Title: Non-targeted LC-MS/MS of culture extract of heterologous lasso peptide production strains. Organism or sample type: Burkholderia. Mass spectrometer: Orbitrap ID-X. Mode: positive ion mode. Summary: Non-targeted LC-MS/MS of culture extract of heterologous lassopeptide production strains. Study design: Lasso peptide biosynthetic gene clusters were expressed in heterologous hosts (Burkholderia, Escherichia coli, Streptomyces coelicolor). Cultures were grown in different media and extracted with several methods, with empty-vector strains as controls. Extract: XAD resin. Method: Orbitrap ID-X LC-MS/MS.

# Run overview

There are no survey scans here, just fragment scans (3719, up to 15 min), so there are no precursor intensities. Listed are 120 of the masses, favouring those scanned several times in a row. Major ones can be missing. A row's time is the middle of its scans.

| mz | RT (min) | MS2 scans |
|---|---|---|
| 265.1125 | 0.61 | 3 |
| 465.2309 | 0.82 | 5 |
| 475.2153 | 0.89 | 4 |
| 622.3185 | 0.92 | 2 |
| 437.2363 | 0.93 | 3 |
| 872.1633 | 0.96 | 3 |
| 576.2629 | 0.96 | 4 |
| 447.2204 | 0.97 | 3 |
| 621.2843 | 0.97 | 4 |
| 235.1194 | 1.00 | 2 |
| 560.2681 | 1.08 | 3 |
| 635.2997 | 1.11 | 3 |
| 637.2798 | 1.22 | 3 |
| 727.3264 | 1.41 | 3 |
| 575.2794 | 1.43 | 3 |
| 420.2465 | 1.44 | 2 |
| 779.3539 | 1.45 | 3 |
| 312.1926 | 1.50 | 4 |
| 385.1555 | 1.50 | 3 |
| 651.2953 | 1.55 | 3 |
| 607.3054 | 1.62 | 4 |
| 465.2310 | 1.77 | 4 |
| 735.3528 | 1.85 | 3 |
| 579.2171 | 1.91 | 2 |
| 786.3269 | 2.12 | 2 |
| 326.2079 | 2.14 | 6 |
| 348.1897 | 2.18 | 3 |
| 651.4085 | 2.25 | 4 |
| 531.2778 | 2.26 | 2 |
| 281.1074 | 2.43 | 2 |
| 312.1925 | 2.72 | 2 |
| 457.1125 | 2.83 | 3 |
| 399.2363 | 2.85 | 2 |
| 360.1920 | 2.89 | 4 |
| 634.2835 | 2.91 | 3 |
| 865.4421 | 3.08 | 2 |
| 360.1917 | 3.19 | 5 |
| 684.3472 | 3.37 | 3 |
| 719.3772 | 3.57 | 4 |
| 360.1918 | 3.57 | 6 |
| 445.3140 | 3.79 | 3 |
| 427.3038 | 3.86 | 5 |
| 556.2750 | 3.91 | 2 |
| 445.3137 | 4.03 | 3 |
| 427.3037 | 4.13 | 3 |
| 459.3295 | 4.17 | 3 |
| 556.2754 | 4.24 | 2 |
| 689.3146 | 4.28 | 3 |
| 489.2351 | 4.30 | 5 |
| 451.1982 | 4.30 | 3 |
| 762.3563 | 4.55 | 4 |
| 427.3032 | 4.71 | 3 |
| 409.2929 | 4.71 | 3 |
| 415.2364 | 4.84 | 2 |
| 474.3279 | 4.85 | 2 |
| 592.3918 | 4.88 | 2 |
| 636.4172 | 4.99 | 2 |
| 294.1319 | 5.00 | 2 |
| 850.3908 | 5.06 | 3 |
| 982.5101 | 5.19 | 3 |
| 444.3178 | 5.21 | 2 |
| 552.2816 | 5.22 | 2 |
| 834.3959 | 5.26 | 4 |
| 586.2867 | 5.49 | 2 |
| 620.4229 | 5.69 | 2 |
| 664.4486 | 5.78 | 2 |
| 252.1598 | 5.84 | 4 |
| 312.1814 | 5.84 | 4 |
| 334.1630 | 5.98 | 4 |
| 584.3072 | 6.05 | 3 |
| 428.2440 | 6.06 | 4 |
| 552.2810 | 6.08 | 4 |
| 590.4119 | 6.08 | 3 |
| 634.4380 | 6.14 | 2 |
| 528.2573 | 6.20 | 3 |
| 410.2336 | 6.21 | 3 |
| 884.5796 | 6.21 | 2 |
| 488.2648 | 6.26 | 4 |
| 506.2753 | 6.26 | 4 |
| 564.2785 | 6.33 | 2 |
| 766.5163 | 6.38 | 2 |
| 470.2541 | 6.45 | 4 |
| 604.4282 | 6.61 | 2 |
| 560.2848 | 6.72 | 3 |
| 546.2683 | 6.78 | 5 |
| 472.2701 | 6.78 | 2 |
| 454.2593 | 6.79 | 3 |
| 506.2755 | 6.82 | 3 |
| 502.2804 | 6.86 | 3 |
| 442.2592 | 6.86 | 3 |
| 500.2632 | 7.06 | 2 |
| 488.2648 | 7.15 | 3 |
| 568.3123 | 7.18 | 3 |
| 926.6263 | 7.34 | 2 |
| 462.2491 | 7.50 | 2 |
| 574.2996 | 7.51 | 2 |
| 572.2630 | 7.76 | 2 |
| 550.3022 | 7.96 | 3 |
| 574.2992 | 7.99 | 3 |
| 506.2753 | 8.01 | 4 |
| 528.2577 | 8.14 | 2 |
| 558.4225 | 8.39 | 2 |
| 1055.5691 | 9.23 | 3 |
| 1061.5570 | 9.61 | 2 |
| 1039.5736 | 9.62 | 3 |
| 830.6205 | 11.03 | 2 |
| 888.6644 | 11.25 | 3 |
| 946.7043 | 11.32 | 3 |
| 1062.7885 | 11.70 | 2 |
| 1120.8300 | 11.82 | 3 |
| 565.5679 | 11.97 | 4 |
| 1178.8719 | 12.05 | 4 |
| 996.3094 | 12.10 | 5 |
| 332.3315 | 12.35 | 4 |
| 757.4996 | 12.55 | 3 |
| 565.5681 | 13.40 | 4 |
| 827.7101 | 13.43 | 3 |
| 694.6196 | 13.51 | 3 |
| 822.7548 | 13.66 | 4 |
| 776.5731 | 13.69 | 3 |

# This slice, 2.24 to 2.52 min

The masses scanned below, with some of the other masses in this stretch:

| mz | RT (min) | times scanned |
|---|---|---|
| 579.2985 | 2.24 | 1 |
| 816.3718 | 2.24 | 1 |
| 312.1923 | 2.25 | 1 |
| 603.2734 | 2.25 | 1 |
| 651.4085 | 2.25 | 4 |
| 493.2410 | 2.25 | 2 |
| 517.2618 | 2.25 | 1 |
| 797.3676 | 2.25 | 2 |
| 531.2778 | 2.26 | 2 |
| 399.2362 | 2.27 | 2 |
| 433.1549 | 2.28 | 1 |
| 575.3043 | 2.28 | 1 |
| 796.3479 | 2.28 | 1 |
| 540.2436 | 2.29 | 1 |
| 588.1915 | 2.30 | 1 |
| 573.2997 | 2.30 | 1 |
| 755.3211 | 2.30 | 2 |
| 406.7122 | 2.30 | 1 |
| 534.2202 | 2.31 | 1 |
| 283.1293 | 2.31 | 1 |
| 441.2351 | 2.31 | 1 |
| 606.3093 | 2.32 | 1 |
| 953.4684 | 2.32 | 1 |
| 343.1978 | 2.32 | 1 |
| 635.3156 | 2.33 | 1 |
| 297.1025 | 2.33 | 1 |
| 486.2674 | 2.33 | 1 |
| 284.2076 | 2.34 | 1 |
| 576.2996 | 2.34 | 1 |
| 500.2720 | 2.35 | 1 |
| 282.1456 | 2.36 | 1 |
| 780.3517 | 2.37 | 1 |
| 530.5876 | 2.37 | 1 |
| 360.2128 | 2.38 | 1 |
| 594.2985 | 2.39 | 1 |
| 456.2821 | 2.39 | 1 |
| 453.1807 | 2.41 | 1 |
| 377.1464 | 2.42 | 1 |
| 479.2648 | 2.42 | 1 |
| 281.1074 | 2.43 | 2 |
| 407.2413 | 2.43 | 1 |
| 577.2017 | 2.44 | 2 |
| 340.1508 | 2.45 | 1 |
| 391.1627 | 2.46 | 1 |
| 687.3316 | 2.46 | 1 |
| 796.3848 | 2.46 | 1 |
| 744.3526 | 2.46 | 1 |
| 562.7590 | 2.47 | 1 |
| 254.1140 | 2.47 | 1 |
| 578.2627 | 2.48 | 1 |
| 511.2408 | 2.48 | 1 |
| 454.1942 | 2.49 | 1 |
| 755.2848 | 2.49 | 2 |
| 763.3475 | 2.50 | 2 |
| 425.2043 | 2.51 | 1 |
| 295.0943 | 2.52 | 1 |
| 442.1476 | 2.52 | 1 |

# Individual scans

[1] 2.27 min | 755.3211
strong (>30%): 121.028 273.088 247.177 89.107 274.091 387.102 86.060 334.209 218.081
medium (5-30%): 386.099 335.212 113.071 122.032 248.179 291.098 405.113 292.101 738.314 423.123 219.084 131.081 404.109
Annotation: Fragments with one fitting formula: 131.081 C5H11N2O2+, 113.071 C5H9N2O+, 89.107 C4H13N2+, 86.060 C4H8NO+.

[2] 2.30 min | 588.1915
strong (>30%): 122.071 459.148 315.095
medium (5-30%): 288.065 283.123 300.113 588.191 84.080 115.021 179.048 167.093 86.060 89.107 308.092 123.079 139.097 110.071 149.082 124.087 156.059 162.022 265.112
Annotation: C22H34N7O8S2+; most likely C22H33N7O8S2 as [M+H]+. No structure assigned. Estimated probability 0.85.
Assigned peaks: m/z 84.080 C5H10N+; m/z 86.060 C4H8NO+; m/z 89.107 C4H13N2+; m/z 110.071 C5H8N3+; m/z 115.021 C5H7OS+; m/z 122.071 C6H8N3+; m/z 124.087 C6H10N3+; m/z 139.097 C6H11N4+; m/z 156.059 C6H10N3S+; m/z 162.022 C5H8NO3S+; m/z 167.093 C7H11N4O+; m/z 179.048 C5H11N2O3S+; m/z 265.112 C12H17N4OS+; m/z 459.148 C17H27N6O5S2+; m/z 588.191 C22H34N7O8S2+ (precursor)
Possible structures for C22H33N7O8S2 [M+H]+ (probability): 0.15 CC(=C(CCO)SSCC(NC(=O)CCC(N)C(=O)O)C(=O)NCC(=O)O)N(C=O)Cc1cnc(C)nc1N (in silico); 0.85 not listed

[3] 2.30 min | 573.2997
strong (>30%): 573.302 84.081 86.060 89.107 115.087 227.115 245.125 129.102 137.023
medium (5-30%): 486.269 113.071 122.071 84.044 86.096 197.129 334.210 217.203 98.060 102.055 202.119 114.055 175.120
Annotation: Fragments with one fitting formula: 129.102 C6H13N2O+, 122.071 C6H8N3+, 115.087 C5H11N2O+, 114.055 C5H8NO2+, 113.071 C5H9N2O+, 102.055 C4H8NO2+, 98.060 C5H8NO+, 89.107 C4H13N2+, 86.096 C5H12N+, 86.060 C4H8NO+, 84.081 C5H10N+, 84.044 C4H6NO+.

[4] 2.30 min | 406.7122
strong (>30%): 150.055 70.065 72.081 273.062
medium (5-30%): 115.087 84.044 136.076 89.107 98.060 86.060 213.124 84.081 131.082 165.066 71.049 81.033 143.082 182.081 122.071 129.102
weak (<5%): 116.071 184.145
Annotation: Fragments with one fitting formula: 143.082 C6H11N2O2+, 136.076 C8H10NO+, 131.082 C5H11N2O2+, 129.102 C6H13N2O+, 122.071 C6H8N3+, 115.087 C5H11N2O+, 98.060 C5H8NO+, 89.107 C4H13N2+, 86.060 C4H8NO+, 84.081 C5H10N+, 84.044 C4H6NO+, 81.033 C5H5O+, 72.081 C4H10N+, 71.049 C4H7O+, 70.065 C4H8N+.

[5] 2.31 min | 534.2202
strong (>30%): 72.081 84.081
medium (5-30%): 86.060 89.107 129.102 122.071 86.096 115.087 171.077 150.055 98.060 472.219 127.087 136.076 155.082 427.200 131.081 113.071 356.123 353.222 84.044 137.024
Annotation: Fragments with one fitting formula: 136.076 C8H10NO+, 131.081 C5H11N2O2+, 129.102 C6H13N2O+, 127.087 C6H11N2O+, 122.071 C6H8N3+, 115.087 C5H11N2O+, 113.071 C5H9N2O+, 98.060 C5H8NO+, 89.107 C4H13N2+, 86.096 C5H12N+, 86.060 C4H8NO+, 84.081 C5H10N+, 84.044 C4H6NO+, 72.081 C4H10N+. Ranked ion formulas (unconfirmed): C24H32N5O9+, score 0.10.

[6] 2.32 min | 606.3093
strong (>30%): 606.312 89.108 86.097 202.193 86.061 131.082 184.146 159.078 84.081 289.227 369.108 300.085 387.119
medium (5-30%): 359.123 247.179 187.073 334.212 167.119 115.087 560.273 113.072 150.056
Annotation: Tentative composition C24H44N7O11+. Estimated probability 0.57.
Assigned peaks: m/z 84.081 C5H10N+; m/z 86.061 C4H8NO+; m/z 86.097 C5H12N+; m/z 89.108 C4H13N2+; m/z 113.072 C5H9N2O+; m/z 115.087 C5H11N2O+; m/z 131.082 C5H11N2O2+; m/z 187.073 C8H7N6+; m/z 247.179 C13H21N5+•; m/z 289.227 C18H29N2O+; m/z 334.212 C18H28N3O3+; m/z 606.312 C24H44N7O11+ (precursor)
Possible structures for C24H43N7O11 [M+H]+ (probability): 0.20 Malleobactin F, CC(C)CC(NC(=O)C(CO)NC(=O)C(NC(=O)C(CCCN(O)C=O)NC=O)C(O)C(=O)O)C(=O)NCCCCN; 0.80 not listed

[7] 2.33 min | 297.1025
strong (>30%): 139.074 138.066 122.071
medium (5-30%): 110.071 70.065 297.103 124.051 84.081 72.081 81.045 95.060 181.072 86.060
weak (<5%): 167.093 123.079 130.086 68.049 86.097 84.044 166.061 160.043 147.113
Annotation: Ranked ion formulas (unconfirmed): C12H17N4O3S+, score 0.58. If right, neutral C12H16N4O3S, [M+H]+. If C12H17N4O3S+: assigned product ions: 181.072 C7H9N4O2+, 167.093 C7H11N4O+, 138.066 C6H8N3O+, 130.086 C6H12NO2+, 124.051 C5H6N3O+, 122.071 C6H8N3+, 110.071 C5H8N3+, 95.060 C5H7N2+, 86.060 C4H8NO+, 84.081 C5H10N+, 81.045 C4H5N2+, 72.081 C4H10N+, 70.065 C4H8N+.

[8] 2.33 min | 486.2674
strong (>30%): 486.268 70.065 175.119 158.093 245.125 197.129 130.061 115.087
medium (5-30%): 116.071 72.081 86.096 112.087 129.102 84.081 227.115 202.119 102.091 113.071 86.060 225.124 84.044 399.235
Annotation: Composition C20H36N7O7+; not identified further. Estimated probability 0.98.
Assigned peaks: m/z 70.065 C4H8N+; m/z 72.081 C4H10N+; m/z 84.044 C4H6NO+; m/z 84.081 C5H10N+; m/z 86.060 C4H8NO+; m/z 86.096 C5H12N+; m/z 102.091 C5H12NO+; m/z 112.087 C5H10N3+; m/z 113.071 C5H9N2O+; m/z 115.087 C5H11N2O+; m/z 116.071 C5H10NO2+; m/z 129.102 C6H13N2O+; m/z 130.061 C4H8N3O2+; m/z 158.093 C6H12N3O2+; m/z 175.119 C6H15N4O2+; m/z 197.129 C10H17N2O2+; m/z 202.119 C8H16N3O3+; m/z 225.124 C11H17N2O3+; m/z 227.115 C11H17NO4+•; m/z 245.125 C9H17N4O4+; m/z 399.235 C17H31N6O5+ loss of C3H5NO2; m/z 486.268 C20H36N7O7+ (precursor)

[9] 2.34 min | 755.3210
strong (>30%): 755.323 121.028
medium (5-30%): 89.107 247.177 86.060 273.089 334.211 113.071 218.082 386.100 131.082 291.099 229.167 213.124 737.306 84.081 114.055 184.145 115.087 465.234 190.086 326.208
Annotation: Fragments with one fitting formula: 131.082 C5H11N2O2+, 115.087 C5H11N2O+, 114.055 C5H8NO2+, 113.071 C5H9N2O+, 89.107 C4H13N2+, 86.060 C4H8NO+, 84.081 C5H10N+.

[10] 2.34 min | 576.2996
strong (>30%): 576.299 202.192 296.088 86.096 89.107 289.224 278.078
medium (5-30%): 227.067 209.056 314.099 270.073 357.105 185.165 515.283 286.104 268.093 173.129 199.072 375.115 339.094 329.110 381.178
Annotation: Fragments with one fitting formula: 173.129 C8H17N2O2+, 89.107 C4H13N2+, 86.096 C5H12N+.

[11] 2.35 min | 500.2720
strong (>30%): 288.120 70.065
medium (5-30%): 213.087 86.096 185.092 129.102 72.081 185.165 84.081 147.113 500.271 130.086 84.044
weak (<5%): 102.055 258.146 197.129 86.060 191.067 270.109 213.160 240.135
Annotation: Tentative composition C22H38N5O8+. A better scan would help confirm this. Estimated probability 0.69.
Assigned peaks: m/z 70.065 C4H8N+; m/z 72.081 C4H10N+; m/z 84.044 C4H6NO+; m/z 84.081 C5H10N+; m/z 86.096 C5H12N+; m/z 102.055 C4H8NO2+; m/z 129.102 C6H13N2O+; m/z 130.086 C6H12NO2+; m/z 147.113 C6H15N2O2+; m/z 185.092 C8H13N2O3+; m/z 185.165 C10H21N2O+; m/z 197.129 C10H17N2O2+; m/z 213.087 C9H13N2O4+; m/z 258.146 C11H20N3O4+; m/z 288.120 C11H18N3O6+; m/z 500.271 C22H38N5O8+ (precursor)
Possible structures for C22H37N5O8 [M+H]+ (probability): 0.10 CC(C)C(N)C(=O)NC(C(=O)NCC(=O)N1CCCC1C(=O)NC(CCC(=O)O)C(=O)O)C(C)C (in silico); 0.90 not listed

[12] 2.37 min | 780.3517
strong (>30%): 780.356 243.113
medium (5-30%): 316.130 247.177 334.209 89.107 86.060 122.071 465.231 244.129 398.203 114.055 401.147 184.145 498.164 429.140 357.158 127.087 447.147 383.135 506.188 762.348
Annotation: Fragments with one fitting formula: 127.087 C6H11N2O+, 122.071 C6H8N3+, 114.055 C5H8NO2+, 89.107 C4H13N2+, 86.060 C4H8NO+.

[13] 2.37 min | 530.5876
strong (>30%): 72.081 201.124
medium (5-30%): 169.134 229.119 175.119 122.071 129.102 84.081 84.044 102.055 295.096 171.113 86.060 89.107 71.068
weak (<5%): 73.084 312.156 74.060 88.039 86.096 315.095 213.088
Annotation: Fragments with one fitting formula: 171.113 C8H15N2O2+, 169.134 C9H17N2O+, 129.102 C6H13N2O+, 122.071 C6H8N3+, 102.055 C4H8NO2+, 89.107 C4H13N2+, 86.060 C4H8NO+, 84.081 C5H10N+, 84.044 C4H6NO+, 72.081 C4H10N+.

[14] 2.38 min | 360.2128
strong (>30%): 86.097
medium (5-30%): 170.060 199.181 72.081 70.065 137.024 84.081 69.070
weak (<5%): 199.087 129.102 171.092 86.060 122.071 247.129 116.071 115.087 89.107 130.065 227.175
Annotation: C16H30N3O6+; most likely C16H29N3O6 as [M+H]+. No structure assigned. Estimated probability 0.95.
Assigned peaks: m/z 69.070 C5H9+; m/z 70.065 C4H8N+; m/z 72.081 C4H10N+; m/z 84.081 C5H10N+; m/z 86.097 C5H12N+; m/z 137.024 C7H5O3+; m/z 170.060 C11H8NO+; m/z 199.181 C11H23N2O+
Possible structures for C16H29N3O6 [M+H]+ (probability): 0.11 Ile-Ile-Asp, CCC(C)C(N)C(=O)NC(C(=O)NC(CC(=O)O)C(=O)O)C(C)CC; 0.09 Ile-Leu-Asp, CCC(C)C(N)C(=O)NC(CC(C)C)C(=O)NC(CC(=O)O)C(=O)O; 0.08 Leu-Ile-Asp, CCC(C)C(NC(=O)C(N)CC(C)C)C(=O)NC(CC(=O)O)C(=O)O; 0.06 Leu-Leu-Asp, CC(C)CC(N)C(=O)NC(CC(C)C)C(=O)NC(CC(=O)O)C(=O)O; 0.66 not listed

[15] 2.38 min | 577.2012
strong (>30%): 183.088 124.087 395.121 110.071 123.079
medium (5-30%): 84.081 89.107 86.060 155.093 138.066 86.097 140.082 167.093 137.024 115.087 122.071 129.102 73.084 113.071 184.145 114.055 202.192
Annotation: Fragments with one fitting formula: 167.093 C7H11N4O+, 155.093 C6H11N4O+, 140.082 C6H10N3O+, 138.066 C6H8N3O+, 129.102 C6H13N2O+, 124.087 C6H10N3+, 122.071 C6H8N3+, 115.087 C5H11N2O+, 114.055 C5H8NO2+, 113.071 C5H9N2O+, 110.071 C5H8N3+, 89.107 C4H13N2+, 86.097 C5H12N+, 86.060 C4H8NO+, 84.081 C5H10N+. Ranked ion formulas (unconfirmed): C22H33N4O14+, score 0.10.

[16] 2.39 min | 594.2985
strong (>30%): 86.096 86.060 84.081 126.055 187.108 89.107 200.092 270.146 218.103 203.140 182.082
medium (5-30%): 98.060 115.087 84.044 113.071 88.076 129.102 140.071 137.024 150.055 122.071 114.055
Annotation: Fragments with one fitting formula: 140.071 C7H10NO2+, 129.102 C6H13N2O+, 126.055 C6H8NO2+, 122.071 C6H8N3+, 115.087 C5H11N2O+, 114.055 C5H8NO2+, 113.071 C5H9N2O+, 98.060 C5H8NO+, 89.107 C4H13N2+, 88.076 C4H10NO+, 86.096 C5H12N+, 86.060 C4H8NO+, 84.081 C5H10N+, 84.044 C4H6NO+.

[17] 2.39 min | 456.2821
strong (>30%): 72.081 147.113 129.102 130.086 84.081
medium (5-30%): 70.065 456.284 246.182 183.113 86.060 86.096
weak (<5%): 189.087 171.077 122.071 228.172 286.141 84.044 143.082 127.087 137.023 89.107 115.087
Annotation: C21H38N5O6+; most likely C21H37N5O6 as [M+H]+. No structure assigned. Estimated probability 0.82.
Assigned peaks: m/z 70.065 C4H8N+; m/z 72.081 C4H10N+; m/z 84.081 C5H10N+; m/z 86.060 C4H8NO+; m/z 86.096 C5H12N+; m/z 122.071 C6H8N3+; m/z 129.102 C6H13N2O+; m/z 130.086 C6H12NO2+; m/z 147.113 C6H15N2O2+; m/z 171.077 C7H11N2O3+; m/z 183.113 C9H15N2O2+; m/z 189.087 C7H13N2O4+; m/z 456.284 C21H38N5O6+ (precursor)

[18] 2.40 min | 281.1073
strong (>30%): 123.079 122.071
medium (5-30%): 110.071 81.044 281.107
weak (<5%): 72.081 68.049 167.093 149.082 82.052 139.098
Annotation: Ranked ion formulas (unconfirmed): C12H17N4O2S+, score 0.73. If right, neutral C12H16N4O2S, [M+H]+. If C12H17N4O2S+: assigned product ions: 122.071 C6H8N3+, 110.071 C5H8N3+, 81.044 C4H5N2+, 72.081 C4H10N+.

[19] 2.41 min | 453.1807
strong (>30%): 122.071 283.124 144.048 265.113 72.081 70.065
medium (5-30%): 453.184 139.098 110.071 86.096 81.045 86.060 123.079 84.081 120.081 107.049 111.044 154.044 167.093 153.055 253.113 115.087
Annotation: Fragments with one fitting formula: 167.093 C7H11N4O+, 153.055 C8H9O3+, 139.098 C6H11N4+, 122.071 C6H8N3+, 120.081 C8H10N+, 115.087 C5H11N2O+, 111.044 C6H7O2+, 110.071 C5H8N3+, 107.049 C7H7O+, 86.096 C5H12N+, 86.060 C4H8NO+, 84.081 C5H10N+, 81.045 C4H5N2+, 72.081 C4H10N+, 70.065 C4H8N+. Ranked ion formulas (unconfirmed): C20H29N4O6S+, score 0.28.

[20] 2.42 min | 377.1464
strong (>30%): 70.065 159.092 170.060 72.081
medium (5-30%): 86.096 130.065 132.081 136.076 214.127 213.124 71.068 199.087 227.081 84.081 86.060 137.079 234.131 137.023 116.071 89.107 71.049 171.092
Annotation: [M+H]+ of C17H20N4O6; a weak lead is NC(Cc1c[nH]c2ccccc12)C(=O)NCC(=O)NC(CC(=O)O)C(=O)O or something close to it. Estimated probability 0.52. Class: Polypeptides.
Assigned peaks: m/z 70.065 C4H8N+; m/z 71.049 C4H7O+; m/z 72.081 C4H10N+; m/z 84.081 C5H10N+; m/z 86.060 C4H8NO+; m/z 86.096 C5H12N+; m/z 89.107 C4H13N2+; m/z 116.071 C5H10NO2+; m/z 130.065 C9H8N+; m/z 132.081 C9H10N+; m/z 136.076 C8H10NO+; m/z 137.023 C7H5O3+; m/z 159.092 C10H11N2+; m/z 170.060 C11H8NO+; m/z 171.092 C11H11N2+; m/z 199.087 C12H11N2O+; m/z 213.124 C10H17N2O3+; m/z 227.081 C13H11N2O2+
Possible structures for C17H20N4O6 [M+H]+ (probability): 0.37 NC(Cc1c[nH]c2ccccc12)C(=O)NCC(=O)NC(CC(=O)O)C(=O)O; 0.63 not listed

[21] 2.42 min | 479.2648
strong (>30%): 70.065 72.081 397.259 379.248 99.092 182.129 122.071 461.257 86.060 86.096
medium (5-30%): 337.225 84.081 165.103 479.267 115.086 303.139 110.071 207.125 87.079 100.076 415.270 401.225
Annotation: Fragments with one fitting formula: 165.103 C9H13N2O+, 122.071 C6H8N3+, 115.086 C5H11N2O+, 110.071 C5H8N3+, 100.076 C5H10NO+, 99.092 C5H11N2+, 86.096 C5H12N+, 86.060 C4H8NO+, 84.081 C5H10N+, 72.081 C4H10N+, 70.065 C4H8N+. Ranked ion formulas (unconfirmed): C27H35N4O4+, score 0.10.

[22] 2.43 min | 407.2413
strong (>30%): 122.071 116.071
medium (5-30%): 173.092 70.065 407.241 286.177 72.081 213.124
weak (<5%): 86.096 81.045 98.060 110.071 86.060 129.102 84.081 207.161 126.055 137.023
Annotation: Fragments with one fitting formula: 173.092 C7H13N2O3+, 122.071 C6H8N3+, 116.071 C5H10NO2+, 72.081 C4H10N+, 70.065 C4H8N+. Ranked ion formulas (unconfirmed): C19H31N6O4+, score 0.18.

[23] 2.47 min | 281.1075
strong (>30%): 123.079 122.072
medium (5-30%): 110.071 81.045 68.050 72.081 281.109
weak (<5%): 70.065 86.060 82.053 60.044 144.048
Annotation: Ranked ion formulas (unconfirmed): C12H17N4O2S+, score 0.67. If right, neutral C12H16N4O2S, [M+H]+. If C12H17N4O2S+: assigned ions: 122.072 C6H8N3+, 110.071 C5H8N3+, 81.045 C4H5N2+, 72.081 C4H10N+, 68.050 C4H6N+.

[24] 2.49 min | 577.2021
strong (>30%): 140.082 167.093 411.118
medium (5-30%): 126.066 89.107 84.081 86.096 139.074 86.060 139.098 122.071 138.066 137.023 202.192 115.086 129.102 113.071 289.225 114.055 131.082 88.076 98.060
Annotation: Fragments with one fitting formula: 167.093 C7H11N4O+, 140.082 C6H10N3O+, 139.098 C6H11N4+, 138.066 C6H8N3O+, 131.082 C5H11N2O2+, 129.102 C6H13N2O+, 126.066 C5H8N3O+, 122.071 C6H8N3+, 115.086 C5H11N2O+, 114.055 C5H8NO2+, 113.071 C5H9N2O+, 98.060 C5H8NO+, 89.107 C4H13N2+, 88.076 C4H10NO+, 86.096 C5H12N+, 86.060 C4H8NO+, 84.081 C5H10N+.

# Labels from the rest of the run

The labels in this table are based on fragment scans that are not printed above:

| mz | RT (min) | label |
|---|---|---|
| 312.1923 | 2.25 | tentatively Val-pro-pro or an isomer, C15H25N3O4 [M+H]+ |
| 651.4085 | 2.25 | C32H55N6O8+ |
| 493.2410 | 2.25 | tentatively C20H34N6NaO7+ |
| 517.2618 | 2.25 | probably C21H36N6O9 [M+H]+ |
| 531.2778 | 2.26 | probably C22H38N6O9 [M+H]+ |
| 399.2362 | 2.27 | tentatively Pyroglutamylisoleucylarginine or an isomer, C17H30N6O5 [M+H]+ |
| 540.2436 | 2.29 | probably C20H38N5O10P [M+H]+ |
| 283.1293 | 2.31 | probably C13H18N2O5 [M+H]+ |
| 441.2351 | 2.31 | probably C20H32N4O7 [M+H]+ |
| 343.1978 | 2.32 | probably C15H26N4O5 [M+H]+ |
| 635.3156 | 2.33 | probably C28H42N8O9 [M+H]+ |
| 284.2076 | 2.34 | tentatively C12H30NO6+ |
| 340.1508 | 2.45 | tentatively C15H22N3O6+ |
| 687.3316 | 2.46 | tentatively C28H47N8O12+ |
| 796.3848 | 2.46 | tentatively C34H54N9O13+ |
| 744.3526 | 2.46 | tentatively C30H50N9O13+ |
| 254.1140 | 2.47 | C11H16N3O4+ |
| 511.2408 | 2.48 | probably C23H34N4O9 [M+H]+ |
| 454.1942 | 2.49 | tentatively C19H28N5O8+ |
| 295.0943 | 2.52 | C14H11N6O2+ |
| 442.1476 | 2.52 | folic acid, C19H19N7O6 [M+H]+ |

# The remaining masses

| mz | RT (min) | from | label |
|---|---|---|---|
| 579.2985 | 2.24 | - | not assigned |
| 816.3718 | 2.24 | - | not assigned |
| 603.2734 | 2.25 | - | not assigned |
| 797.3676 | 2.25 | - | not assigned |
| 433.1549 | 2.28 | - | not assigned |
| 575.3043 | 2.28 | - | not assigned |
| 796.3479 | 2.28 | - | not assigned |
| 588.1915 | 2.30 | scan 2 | probably C22H33N7O8S2 [M+H]+ |
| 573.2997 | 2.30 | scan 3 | not assigned |
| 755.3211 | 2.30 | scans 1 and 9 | not assigned |
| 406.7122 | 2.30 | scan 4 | not assigned |
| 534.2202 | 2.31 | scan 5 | not assigned |
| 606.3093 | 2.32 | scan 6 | tentatively C24H44N7O11+ |
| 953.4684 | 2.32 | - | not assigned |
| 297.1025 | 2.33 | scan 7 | not assigned |
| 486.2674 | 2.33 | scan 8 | C20H36N7O7+ |
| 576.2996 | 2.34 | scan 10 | not assigned |
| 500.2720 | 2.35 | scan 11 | tentatively C22H38N5O8+ |
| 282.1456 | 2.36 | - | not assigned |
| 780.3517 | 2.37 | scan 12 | not assigned |
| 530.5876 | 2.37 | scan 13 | not assigned |
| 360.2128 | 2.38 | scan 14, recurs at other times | probably C16H29N3O6 [M+H]+ (perhaps background, or a peak's tail) |
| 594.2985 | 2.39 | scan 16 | not assigned |
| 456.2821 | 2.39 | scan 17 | probably C21H37N5O6 [M+H]+ |
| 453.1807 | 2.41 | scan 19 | not assigned |
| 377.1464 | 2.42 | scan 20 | tentatively NC(Cc1c[nH]c2ccccc12)C(=O)NCC(=O)NC(CC(=O)O)C(=O)O or an isomer, C17H20N4O6 [M+H]+ |
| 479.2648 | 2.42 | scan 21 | not assigned |
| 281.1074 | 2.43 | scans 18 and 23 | not assigned |
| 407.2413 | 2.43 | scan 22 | not assigned |
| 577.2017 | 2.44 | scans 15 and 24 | not assigned |
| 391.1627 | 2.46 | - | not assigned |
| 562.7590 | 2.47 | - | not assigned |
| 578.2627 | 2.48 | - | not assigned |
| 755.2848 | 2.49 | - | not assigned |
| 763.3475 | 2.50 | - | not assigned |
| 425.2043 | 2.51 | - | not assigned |